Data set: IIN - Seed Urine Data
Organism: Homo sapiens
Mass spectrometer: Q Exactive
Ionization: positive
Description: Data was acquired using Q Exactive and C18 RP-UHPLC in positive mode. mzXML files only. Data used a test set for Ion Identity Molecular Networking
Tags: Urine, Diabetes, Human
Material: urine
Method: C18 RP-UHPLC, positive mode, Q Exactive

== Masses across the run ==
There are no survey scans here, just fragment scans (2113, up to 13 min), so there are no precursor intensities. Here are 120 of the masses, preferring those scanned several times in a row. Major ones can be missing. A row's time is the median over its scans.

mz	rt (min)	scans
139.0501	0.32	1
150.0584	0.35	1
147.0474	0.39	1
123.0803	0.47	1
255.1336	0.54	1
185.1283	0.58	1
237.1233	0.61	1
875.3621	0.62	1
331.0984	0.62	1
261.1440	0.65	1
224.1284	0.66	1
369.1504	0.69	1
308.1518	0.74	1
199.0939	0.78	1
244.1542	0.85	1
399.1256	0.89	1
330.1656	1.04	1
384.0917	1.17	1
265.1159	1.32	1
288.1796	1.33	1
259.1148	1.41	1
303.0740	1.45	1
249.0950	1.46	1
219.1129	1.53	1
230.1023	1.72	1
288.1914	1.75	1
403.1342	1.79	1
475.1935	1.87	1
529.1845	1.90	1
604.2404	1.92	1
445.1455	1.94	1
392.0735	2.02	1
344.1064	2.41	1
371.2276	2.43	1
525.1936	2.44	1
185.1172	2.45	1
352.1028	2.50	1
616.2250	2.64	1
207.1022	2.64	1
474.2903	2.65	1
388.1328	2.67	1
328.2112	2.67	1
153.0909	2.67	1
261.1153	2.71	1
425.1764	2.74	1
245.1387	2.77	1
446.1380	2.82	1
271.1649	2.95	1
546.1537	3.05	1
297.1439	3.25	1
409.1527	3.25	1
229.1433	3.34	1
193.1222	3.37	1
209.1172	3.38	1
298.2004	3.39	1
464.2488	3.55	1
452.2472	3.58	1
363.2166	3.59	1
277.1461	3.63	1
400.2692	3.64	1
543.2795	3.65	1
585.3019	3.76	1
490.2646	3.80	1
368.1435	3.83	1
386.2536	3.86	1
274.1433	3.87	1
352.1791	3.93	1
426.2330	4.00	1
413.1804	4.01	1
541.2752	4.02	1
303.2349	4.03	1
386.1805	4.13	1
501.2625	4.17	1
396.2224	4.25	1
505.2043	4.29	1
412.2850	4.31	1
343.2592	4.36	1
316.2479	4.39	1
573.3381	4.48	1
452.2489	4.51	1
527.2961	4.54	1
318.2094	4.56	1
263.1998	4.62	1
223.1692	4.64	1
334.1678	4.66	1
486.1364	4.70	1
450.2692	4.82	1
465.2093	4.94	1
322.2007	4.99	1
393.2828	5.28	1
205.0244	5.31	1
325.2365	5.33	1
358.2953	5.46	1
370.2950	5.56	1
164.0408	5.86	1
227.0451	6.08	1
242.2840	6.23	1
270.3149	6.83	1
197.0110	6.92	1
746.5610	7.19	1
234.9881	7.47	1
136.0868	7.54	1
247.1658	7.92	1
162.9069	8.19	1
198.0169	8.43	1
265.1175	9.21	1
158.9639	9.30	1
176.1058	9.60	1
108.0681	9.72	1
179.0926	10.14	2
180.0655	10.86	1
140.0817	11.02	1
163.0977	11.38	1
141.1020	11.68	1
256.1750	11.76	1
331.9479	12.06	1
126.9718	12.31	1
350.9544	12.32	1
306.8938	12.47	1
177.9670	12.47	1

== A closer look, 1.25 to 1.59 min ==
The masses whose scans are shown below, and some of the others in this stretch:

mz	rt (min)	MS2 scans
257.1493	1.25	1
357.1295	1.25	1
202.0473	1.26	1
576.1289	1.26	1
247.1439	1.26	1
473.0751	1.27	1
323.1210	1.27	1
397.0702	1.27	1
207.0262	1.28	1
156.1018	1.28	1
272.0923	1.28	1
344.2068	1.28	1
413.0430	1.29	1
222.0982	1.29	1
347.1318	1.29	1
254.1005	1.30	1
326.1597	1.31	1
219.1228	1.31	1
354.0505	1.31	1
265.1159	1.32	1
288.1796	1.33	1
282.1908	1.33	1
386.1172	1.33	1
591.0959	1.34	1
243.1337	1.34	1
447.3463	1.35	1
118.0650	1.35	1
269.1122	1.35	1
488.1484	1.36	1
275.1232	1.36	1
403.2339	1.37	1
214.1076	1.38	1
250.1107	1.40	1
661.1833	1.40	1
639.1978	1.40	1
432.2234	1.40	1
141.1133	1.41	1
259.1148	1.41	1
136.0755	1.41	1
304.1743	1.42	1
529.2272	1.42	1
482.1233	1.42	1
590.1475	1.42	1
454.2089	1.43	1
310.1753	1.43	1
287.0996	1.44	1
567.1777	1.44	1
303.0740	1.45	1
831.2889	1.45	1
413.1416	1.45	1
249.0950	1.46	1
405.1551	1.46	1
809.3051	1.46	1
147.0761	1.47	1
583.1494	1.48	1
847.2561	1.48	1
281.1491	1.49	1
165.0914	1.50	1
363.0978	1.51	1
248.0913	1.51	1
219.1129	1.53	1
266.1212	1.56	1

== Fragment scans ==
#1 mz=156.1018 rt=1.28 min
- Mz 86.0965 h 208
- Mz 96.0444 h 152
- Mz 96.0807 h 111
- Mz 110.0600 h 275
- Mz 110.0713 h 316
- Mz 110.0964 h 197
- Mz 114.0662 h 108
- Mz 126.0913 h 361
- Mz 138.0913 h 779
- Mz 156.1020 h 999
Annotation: Composition C8H14NO2+; not identified further.
Assigned peaks:
  156.1020 precursor
  138.0913 C8H12NO+ (H2O lost)
  126.0913 C7H12NO+ (CH2O lost)
  110.0964 C7H12N+ (CH2O2 lost)
  110.0600 C6H8NO+ (C2H6O lost)
  96.0807 C6H10N+ (C2H4O2 lost)
  96.0444 C5H6NO+ (C3H8O lost)
  86.0965 C5H12N+ (C3H2O2 lost)

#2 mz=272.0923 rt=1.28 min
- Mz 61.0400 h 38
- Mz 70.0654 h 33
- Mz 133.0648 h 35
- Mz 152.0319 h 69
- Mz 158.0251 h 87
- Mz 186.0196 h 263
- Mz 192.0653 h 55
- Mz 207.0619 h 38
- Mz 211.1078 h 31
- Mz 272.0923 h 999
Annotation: Ion C10H19NNaO4S+, likely [M+Na]+ of C10H19NO4S; structure open. Likely class: Carboxylic acids and derivatives.
Assigned peaks:
  272.0923 precursor
  186.0196 C5H9NNaO3S+ (C5H10O lost)
  158.0251 C4H9NNaO2S+
  152.0319 C5H7NNaO3+
  133.0648 C9H9O+
  70.0654 C4H8N+
Possible structures for C10H19NO4S [M+Na]+ (probability):
  N-acetylfelinine*, CC(=O)NC(CSC(C)(C)CCO)C(=O)O: 0.29
  something else: 0.71

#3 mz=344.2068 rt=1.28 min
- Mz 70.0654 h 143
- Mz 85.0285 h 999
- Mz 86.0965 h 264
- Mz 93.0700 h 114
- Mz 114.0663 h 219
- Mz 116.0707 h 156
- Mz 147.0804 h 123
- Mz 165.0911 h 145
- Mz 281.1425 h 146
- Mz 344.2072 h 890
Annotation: [M+H]+ of CAR 10:2;O2, C17H29NO6 (rule-based lipid annotation).
Assigned peaks:
  344.2072 precursor
  165.0911 C10H13O2+
  147.0804 C10H11O+
  116.0707 C5H10NO2+
  93.0700 C7H9+
  86.0965 C5H12N+
  85.0285 C4H5O2+
  70.0654 C4H8N+

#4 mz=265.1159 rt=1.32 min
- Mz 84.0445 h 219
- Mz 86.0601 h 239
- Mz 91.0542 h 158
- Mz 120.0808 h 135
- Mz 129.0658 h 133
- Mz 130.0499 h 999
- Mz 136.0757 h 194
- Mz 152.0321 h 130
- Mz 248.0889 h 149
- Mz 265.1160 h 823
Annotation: Composition C11H18N2NaO4+; not identified further. Another ion of the same compound would help confirm this.
Assigned peaks:
  265.1160 precursor
  248.0889 C11H15NNaO4+ (NH3 lost)
  152.0321 C5H7NNaO3+
  136.0757 C8H10NO+
  130.0499 C5H8NO3+
  129.0658 C5H9N2O2+
  120.0808 C8H10N+
  91.0542 C7H7+
  86.0601 C4H8NO+
  84.0445 C4H6NO+

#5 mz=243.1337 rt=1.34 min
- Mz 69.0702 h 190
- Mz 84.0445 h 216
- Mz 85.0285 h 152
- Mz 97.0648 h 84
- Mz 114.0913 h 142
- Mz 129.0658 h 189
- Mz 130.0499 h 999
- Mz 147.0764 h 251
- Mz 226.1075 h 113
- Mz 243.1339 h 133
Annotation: Composition C11H19N2O4+; not identified further. Likely class: Carboxylic acids and derivatives.
Assigned peaks:
  243.1339 precursor
  226.1075 C11H16NO4+ (NH3 lost)
  147.0764 C5H11N2O3+ (C6H8O lost)
  130.0499 C5H8NO3+
  129.0658 C5H9N2O2+
  114.0913 C6H12NO+
  97.0648 C6H9O+
  85.0285 C4H5O2+
  84.0445 C4H6NO+
  69.0702 C5H9+

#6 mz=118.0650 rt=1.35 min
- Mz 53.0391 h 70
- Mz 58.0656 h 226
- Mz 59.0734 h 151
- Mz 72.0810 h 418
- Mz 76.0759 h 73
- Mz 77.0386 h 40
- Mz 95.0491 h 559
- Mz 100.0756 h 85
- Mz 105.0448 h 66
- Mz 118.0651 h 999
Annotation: Tentative composition C8H8N+.

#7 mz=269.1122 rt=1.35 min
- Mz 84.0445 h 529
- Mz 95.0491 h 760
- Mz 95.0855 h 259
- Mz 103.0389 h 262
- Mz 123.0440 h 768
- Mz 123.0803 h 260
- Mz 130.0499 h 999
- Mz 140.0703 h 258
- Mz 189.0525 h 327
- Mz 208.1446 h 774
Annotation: Ion C12H17N2O5+, likely [M+H]+ of C12H16N2O5; structure open. Likely class: Carboxylic acids and derivatives.
Assigned peaks:
  140.0703 C7H10NO2+
  130.0499 C5H8NO3+
  123.0803 C8H11O+
  123.0440 C7H7O2+
  103.0389 C4H7O3+
  95.0855 C7H11+
  95.0491 C6H7O+
  84.0445 C4H6NO+

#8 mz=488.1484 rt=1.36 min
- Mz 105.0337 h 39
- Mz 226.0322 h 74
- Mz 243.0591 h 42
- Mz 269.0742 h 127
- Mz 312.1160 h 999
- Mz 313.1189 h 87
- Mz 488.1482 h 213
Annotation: Ion C23H26N3O7S+, likely [M+H]+ of C23H25N3O7S; structure open. Likely class: Benzothiazepines.
Assigned peaks:
  488.1482 precursor
  312.1160 C17H18N3OS+
  269.0742 C15H13N2OS+
  243.0591 C13H11N2OS+
  226.0322 C13H8NOS+
Possible structures for C23H25N3O7S [M+H]+ (probability):
  O=C(O)C1OC(Oc2ccc3c(c2)Sc2ccccc2C(N2CCNCC2)=N3)C(O)C(O)C1O (in silico): 0.23
  something else: 0.77

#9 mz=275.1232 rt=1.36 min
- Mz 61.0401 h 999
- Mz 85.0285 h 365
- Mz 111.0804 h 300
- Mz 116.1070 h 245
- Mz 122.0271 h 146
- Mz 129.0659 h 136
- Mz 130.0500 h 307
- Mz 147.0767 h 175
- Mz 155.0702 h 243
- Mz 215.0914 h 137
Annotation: Tentative composition C11H19N2O6+.
Assigned peaks:
  215.0914 C10H15O5+ (CH4N2O lost)
  155.0702 C8H11O3+
  147.0767 C5H11N2O3+
  130.0500 C5H8NO3+
  129.0659 C5H9N2O2+
  116.1070 C6H14NO+
  111.0804 C7H11O+
  85.0285 C4H5O2+

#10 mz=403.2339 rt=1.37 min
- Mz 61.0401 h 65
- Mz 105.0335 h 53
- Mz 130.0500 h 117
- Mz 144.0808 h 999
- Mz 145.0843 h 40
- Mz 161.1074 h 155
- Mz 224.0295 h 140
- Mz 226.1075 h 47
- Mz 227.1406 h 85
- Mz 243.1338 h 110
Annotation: Tentative composition C21H31N4O4+.
Assigned peaks:
  243.1338 C11H19N2O4+
  226.1075 C11H16NO4+
  161.1074 C10H13N2+
  144.0808 C10H10N+
  130.0500 C5H8NO3+
  105.0335 C7H5O+

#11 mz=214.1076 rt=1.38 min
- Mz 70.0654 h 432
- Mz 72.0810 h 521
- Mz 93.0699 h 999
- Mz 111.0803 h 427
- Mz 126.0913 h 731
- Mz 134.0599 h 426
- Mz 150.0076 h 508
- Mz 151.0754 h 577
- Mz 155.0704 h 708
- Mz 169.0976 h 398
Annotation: Ion C10H16NO4+, likely [M+H]+ of C10H15NO4; structure open.
Assigned peaks:
  155.0704 C8H11O3+ (C2H5NO lost)
  151.0754 C9H11O2+ (CH5NO2 lost)
  134.0599 C8H8NO+
  126.0913 C7H12NO+ (C3H4O3 lost)
  111.0803 C7H11O+
  93.0699 C7H9+
  72.0810 C4H10N+
  70.0654 C4H8N+

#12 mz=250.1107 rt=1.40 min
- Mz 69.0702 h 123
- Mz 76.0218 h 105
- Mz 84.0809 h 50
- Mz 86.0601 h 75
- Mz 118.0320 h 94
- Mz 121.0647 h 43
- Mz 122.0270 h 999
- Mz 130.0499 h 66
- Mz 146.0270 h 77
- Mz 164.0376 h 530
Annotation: Ion C10H20NO4S+, likely [M+H]+ of C10H19NO4S; structure open.
Assigned peaks:
  164.0376 C5H10NO3S+ (C5H10O lost)
  146.0270 C5H8NO2S+
  130.0499 C5H8NO3+
  122.0270 C3H8NO2S+
  121.0647 C8H9O+
  118.0320 C4H8NOS+
  86.0601 C4H8NO+
  84.0809 C5H10N+
  76.0218 C2H6NS+
  69.0702 C5H9+
Possible structures for C10H19NO4S [M+H]+ (probability):
  N-acetylfelinine*, CC(=O)NC(CSC(C)(C)CCO)C(=O)O: 0.18
  something else: 0.82

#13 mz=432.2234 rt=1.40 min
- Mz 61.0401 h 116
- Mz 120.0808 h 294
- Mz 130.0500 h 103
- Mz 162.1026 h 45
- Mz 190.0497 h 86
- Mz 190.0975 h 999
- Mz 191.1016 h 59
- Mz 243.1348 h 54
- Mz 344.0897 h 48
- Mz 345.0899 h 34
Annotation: Small ions: 130.0500 C5H8NO3+, 120.0808 C8H10N+. Often a marker: 120.0808 (phenylalanine immonium); isomers are possible.

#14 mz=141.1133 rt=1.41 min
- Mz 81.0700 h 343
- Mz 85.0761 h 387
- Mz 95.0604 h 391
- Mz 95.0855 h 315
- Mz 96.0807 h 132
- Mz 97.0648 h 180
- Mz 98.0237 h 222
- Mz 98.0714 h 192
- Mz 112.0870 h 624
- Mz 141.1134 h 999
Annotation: Ion C6H13N4+, likely [M+H]+ of C6H12N4; structure open.
Assigned peaks:
  141.1134 precursor
  112.0870 C5H10N3+ (CH3N lost)
  98.0714 C4H8N3+ (C2H5N lost)
  95.0604 C5H7N2+ (CH6N2 lost)
  85.0761 C4H9N2+ (C2H4N2 lost)

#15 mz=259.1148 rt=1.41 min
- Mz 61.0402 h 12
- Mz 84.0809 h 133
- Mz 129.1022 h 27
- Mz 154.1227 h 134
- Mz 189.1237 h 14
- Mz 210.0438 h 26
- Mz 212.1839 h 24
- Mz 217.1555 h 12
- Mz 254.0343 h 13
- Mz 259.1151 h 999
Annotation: Small ions: 154.1227 C9H16NO+, 129.1022 C6H13N2O+, 84.0809 C5H10N+. Often a marker: 84.0809 (lysine or pipecolate immonium); isomers are possible.

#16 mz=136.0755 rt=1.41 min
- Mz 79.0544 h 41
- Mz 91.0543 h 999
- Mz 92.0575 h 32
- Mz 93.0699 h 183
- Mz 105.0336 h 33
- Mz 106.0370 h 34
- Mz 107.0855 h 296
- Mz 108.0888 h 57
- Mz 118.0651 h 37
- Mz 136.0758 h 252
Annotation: Composition C8H10NO+; not identified further.
Assigned peaks:
  136.0758 precursor
  93.0699 C7H9+ (HNCO lost)
  91.0543 C7H7+ (CH3NO lost)
  79.0544 C6H7+ (C2H3NO lost)

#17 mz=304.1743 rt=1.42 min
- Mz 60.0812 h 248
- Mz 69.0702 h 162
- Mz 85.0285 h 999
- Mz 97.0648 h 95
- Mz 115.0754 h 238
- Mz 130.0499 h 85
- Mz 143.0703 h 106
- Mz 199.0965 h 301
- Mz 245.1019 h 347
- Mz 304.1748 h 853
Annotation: Lipid: CAR 7:1;O2 (C14H25NO6, [M+H]+).
Assigned peaks:
  304.1748 precursor
  245.1019 C11H17O6+ (C3H9N lost)
  199.0965 C10H15O4+
  143.0703 C7H11O3+
  130.0499 C5H8NO3+
  115.0754 C6H11O2+
  97.0648 C6H9O+
  85.0285 C4H5O2+
  69.0702 C5H9+
  60.0812 C3H10N+

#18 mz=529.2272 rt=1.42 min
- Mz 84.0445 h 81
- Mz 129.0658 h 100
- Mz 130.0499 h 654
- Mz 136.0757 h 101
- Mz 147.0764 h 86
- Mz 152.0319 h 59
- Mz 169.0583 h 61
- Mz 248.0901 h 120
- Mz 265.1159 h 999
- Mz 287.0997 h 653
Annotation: Composition C26H33N4O8+; not identified further. Likely class: Carboxylic acids and derivatives.
Assigned peaks:
  147.0764 C5H11N2O3+
  136.0757 C8H10NO+
  130.0499 C5H8NO3+
  129.0658 C5H9N2O2+
  84.0445 C4H6NO+

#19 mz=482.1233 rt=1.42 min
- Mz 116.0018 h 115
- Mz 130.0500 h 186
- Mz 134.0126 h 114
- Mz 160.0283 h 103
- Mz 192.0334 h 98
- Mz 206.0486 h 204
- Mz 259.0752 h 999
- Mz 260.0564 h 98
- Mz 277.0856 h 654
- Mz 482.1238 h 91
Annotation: Small ions: 130.0500 C5H8NO3+.

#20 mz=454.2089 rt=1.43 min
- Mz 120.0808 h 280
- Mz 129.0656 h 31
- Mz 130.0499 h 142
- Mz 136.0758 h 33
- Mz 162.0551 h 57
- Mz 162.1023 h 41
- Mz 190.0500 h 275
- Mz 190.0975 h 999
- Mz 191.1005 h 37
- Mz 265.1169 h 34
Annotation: Small ions: 130.0499 C5H8NO3+, 120.0808 C8H10N+. Often a marker: 120.0808 (phenylalanine immonium); isomers are possible.

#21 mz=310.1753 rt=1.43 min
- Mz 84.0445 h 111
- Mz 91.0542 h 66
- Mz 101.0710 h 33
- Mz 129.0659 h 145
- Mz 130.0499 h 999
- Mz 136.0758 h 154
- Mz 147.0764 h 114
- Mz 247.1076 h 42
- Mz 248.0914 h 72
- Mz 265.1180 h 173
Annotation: Tentative composition C15H24N3O4+. Likely class: Carboxylic acids and derivatives.
Assigned peaks:
  265.1180 C13H17N2O4+ (C2H7N lost)
  247.1076 C13H15N2O3+
  147.0764 C5H11N2O3+
  136.0758 C8H10NO+
  130.0499 C5H8NO3+
  129.0659 C5H9N2O2+
  91.0542 C7H7+
  84.0445 C4H6NO+

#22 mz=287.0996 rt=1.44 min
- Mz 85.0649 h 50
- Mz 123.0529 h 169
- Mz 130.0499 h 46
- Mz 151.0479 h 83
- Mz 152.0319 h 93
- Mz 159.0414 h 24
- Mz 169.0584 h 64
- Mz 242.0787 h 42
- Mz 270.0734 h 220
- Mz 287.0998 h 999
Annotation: Level 3: C13H16N2O4 | [M+Na]+ | Phenylacetylglutamine or isomer | NC(=O)CCC(NC(=O)Cc1ccccc1)C(=O)O. Class: Organic acids and derivatives > Carboxylic acids and derivatives.
Assigned peaks:
  287.0998 precursor
  270.0734 C13H13NNaO4+ (NH3 lost)
  169.0584 C5H10N2NaO3+
  152.0319 C5H7NNaO3+
  151.0479 C5H8N2NaO2+
  123.0529 C4H8N2NaO+

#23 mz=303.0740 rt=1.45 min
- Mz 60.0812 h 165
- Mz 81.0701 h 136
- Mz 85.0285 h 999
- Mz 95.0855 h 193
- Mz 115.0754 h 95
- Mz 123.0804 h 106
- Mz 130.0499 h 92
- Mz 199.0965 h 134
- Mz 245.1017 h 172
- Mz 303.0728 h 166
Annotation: Elutes with scan 22, and the two masses fit one molecule, C13H16N2O4, as [M+Na]+ there and [M+K]+ here. Going by this scan only: Small ions: 130.0499 C5H8NO3+, 123.0804 C8H11O+, 115.0754 C6H11O2+, 95.0855 C7H11+, 85.0285 C4H5O2+, 81.0701 C6H9+, 60.0812 C3H10N+. Often a marker: 85.0285 (the acylcarnitine marker); isomers are possible. Ranked ion formulas (unconfirmed): C12H16ClN2O5+ 0.15.

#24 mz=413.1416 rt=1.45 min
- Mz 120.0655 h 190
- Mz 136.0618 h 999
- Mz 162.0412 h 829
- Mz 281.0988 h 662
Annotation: Level 2: N6-Threonylcarbamoyladenosine | C15H20N6O8 | [M+H]+ | CC(O)C(NC(=O)Nc1ncnc2c1ncn2C1OC(CO)C(O)C1O)C(=O)O. (Purine nucleosides).
Assigned peaks:
  281.0988 C10H13N6O4+ from *n1cnc2c(NC(=O)NC(C(=O)O)C(C)O)ncnc21
  162.0412 C6H4N5O+
  136.0618 C5H6N5+ protonated adenine
  120.0655 C4H10NO3+ from *NC(C(=O)O)C(C)O

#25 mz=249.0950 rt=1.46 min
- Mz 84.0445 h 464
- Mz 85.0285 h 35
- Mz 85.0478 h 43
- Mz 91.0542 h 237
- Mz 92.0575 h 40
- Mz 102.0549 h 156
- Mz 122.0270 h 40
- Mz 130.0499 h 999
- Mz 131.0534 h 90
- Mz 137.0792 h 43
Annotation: [M+H-H2O]+ of C13H15NO5; a weak lead is N-Phenylacetylglutamic acid, O=C(O)CCC(NC(=O)Cc1ccccc1)C(=O)O or something close to it. Likely class: Carboxylic acids and derivatives. The selected precursor is its M+1 isotope peak.

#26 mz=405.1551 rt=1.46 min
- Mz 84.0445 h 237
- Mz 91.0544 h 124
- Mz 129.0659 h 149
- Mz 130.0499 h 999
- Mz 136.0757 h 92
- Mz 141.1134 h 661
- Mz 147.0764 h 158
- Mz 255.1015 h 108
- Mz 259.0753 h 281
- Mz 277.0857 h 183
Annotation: Small ions: 147.0764 C5H11N2O3+, 141.1134 C6H13N4+, 136.0757 C8H10NO+, 130.0499 C5H8NO3+, 129.0659 C5H9N2O2+, 91.0544 C7H7+, 84.0445 C4H6NO+. Often a marker: 84.0445 (glutamate or glutamine fragment); isomers are possible. Ranked ion formulas (unconfirmed): C22H21N4O4+ 0.42.

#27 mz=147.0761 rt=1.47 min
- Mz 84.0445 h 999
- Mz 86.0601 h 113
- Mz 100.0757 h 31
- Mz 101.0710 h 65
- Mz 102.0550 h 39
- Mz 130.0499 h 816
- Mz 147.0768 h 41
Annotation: Composition C5H11N2O3+; not identified further. Likely class: Carboxylic acids and derivatives. Possibly formed in the source.
Assigned peaks:
  147.0768 precursor
  130.0499 C5H8NO3+ (NH3 lost)
  101.0710 C4H9N2O+ (CH2O2 lost)
  86.0601 C4H8NO+ (CH3NO2 lost)
  84.0445 C4H6NO+ (CH5NO2 lost)

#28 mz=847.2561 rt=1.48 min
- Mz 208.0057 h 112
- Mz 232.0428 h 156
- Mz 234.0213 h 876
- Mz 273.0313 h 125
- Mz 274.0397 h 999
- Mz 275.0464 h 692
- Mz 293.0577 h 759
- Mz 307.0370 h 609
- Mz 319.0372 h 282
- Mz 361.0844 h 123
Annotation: Tentatively N6-Threonylcarbamoyladenosine, CC(O)C(NC(=O)Nc1ncnc2c1ncn2C1OC(CO)C(O)C1O)C(=O)O (C15H20N6O8, [2M+Na]+). Another ion of the same compound would help confirm this.

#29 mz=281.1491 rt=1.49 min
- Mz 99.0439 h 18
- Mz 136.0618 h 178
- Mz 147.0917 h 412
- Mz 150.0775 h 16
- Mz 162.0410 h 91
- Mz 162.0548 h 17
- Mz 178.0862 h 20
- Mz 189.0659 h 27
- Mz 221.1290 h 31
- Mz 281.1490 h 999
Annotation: Small ions: 147.0917 C9H11N2+, 136.0618 C5H6N5+. Often a marker: 136.0618 (protonated adenine); isomers are possible.

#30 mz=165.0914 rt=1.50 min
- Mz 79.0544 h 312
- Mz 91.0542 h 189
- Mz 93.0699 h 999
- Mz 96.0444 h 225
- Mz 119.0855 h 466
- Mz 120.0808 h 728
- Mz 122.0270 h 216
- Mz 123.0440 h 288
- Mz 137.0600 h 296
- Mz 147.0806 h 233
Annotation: Losses from the precursor: H2O to 147.0806, C2H4 to 137.0600, C3H6 to 123.0440, CH2O2 to 119.0855. Small ions: 123.0440 C7H7O2+, 120.0808 C8H10N+, 119.0855 C9H11+, 96.0444 C5H6NO+, 93.0699 C7H9+, 91.0542 C7H7+, 79.0544 C6H7+. Often a marker: 120.0808 (phenylalanine immonium), 91.0542 (benzyl or tropylium); isomers are possible.

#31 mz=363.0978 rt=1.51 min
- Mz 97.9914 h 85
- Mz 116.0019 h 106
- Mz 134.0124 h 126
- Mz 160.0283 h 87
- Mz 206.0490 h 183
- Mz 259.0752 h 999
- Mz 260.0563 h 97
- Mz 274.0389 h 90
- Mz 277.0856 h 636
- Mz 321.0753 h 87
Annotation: Reads as calcium adduct ion (CaC14H19N4O5+).

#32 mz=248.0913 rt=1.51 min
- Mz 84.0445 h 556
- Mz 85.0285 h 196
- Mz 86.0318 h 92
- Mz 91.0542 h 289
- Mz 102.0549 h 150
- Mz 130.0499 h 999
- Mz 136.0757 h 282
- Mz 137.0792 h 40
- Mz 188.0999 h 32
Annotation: [M+H-H2O]+ of C13H15NO5; a weak lead is N-Phenylacetylglutamic acid, O=C(O)CCC(NC(=O)Cc1ccccc1)C(=O)O or something close to it. Likely class: Carboxylic acids and derivatives.
Assigned peaks:
  136.0757 C8H10NO+
  130.0499 C5H8NO3+
  102.0549 C4H8NO2+
  91.0542 C7H7+
  85.0285 C4H5O2+
  84.0445 C4H6NO+
Possible structures for C13H15NO5 [M+H-H2O]+ (probability):
  N-Phenylacetylglutamic acid, O=C(O)CCC(NC(=O)Cc1ccccc1)C(=O)O: 0.45
  something else: 0.55

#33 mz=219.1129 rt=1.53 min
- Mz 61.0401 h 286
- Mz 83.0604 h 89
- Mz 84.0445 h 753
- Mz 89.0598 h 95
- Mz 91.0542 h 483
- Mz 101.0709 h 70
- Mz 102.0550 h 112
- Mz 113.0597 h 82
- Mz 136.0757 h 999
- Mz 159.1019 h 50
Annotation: Ion C12H15N2O2+, likely [M+H]+ of C12H14N2O2; structure open. Likely class: Benzene and substituted derivatives.
Assigned peaks:
  136.0757 C8H10NO+ (C4H5NO lost)
  113.0597 C6H9O2+
  102.0550 C4H8NO2+
  101.0709 C4H9N2O+
  91.0542 C7H7+
  84.0445 C4H6NO+
  83.0604 C4H7N2+

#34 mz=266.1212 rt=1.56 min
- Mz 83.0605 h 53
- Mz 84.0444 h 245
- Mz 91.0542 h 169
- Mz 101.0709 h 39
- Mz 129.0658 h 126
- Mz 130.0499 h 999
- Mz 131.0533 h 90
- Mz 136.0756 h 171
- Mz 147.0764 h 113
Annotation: [M+H]+ of C13H16N2O4, probably Phenylacetylglutamine, NC(=O)CCC(NC(=O)Cc1ccccc1)C(=O)O. Likely class: Carboxylic acids and derivatives. The selected precursor is its M+1 isotope peak.

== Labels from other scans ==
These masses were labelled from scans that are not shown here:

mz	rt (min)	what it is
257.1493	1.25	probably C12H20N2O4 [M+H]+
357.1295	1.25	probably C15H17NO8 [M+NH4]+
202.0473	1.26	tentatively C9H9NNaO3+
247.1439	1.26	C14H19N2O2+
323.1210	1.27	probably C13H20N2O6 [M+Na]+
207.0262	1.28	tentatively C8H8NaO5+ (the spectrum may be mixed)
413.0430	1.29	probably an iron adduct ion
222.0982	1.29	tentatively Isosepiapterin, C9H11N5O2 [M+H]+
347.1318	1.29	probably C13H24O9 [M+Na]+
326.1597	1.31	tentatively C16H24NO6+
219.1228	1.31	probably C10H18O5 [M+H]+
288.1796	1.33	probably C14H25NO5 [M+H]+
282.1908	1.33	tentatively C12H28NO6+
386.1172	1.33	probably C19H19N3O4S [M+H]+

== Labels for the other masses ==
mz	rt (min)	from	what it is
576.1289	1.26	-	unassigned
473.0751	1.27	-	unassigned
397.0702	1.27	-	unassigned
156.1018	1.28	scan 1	C8H14NO2+
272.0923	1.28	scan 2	probably C10H19NO4S [M+Na]+
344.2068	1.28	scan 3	CAR 10:2;O2, C17H29NO6 [M+H]+
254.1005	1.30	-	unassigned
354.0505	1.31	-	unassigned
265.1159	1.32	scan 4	probably C11H18N2NaO4+
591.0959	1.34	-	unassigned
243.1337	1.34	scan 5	C11H19N2O4+
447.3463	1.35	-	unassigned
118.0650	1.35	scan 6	tentatively C8H8N+
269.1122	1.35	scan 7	probably C12H16N2O5 [M+H]+
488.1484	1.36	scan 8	probably C23H25N3O7S [M+H]+
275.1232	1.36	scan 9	tentatively C11H19N2O6+
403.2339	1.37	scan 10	tentatively C21H31N4O4+
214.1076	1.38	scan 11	probably C10H15NO4 [M+H]+
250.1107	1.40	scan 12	probably C10H19NO4S [M+H]+
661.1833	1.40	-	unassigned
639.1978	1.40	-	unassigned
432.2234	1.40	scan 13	unassigned
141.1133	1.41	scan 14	probably C6H12N4 [M+H]+
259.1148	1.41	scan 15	unassigned
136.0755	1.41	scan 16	C8H10NO+
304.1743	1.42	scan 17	CAR 7:1;O2, C14H25NO6 [M+H]+
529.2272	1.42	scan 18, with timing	probably [2M+H]+ of the molecule that gives 287.0996 (tentatively Phenylacetylglutamine or an isomer)
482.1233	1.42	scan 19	unassigned
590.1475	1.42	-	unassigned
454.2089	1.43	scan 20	unassigned
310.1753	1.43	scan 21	tentatively C15H24N3O4+
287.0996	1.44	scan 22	tentatively Phenylacetylglutamine or an isomer, C13H16N2O4 [M+Na]+
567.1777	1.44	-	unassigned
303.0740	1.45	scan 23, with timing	probably [M+K]+ of the molecule that gives 287.0996 (tentatively Phenylacetylglutamine or an isomer)
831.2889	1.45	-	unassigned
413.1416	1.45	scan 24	putatively N6-Threonylcarbamoyladenosine, C15H20N6O8 [M+H]+
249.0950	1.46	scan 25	perhaps an isotope peak of C13H14NO4+
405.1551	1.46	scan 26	unassigned
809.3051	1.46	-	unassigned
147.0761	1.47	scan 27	C5H11N2O3+
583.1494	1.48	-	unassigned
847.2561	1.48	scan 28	tentatively N6-Threonylcarbamoyladenosine, C15H20N6O8 [2M+Na]+
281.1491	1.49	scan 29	unassigned
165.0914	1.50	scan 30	unassigned
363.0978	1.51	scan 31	probably a calcium adduct ion
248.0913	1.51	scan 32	tentatively N-Phenylacetylglutamic acid or an isomer, C13H15NO5 [M+H-H2O]+
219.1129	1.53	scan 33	probably C12H14N2O2 [M+H]+
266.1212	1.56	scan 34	perhaps an isotope peak of C13H17N2O4+

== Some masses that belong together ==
- At 1.44 min, 3 masses probably come from one molecule, tentatively Phenylacetylglutamine or an isomer (C13H16N2O4): 287.0996 [M+Na]+, 303.0740 [M+K]+ and 529.2272 [2M+H]+.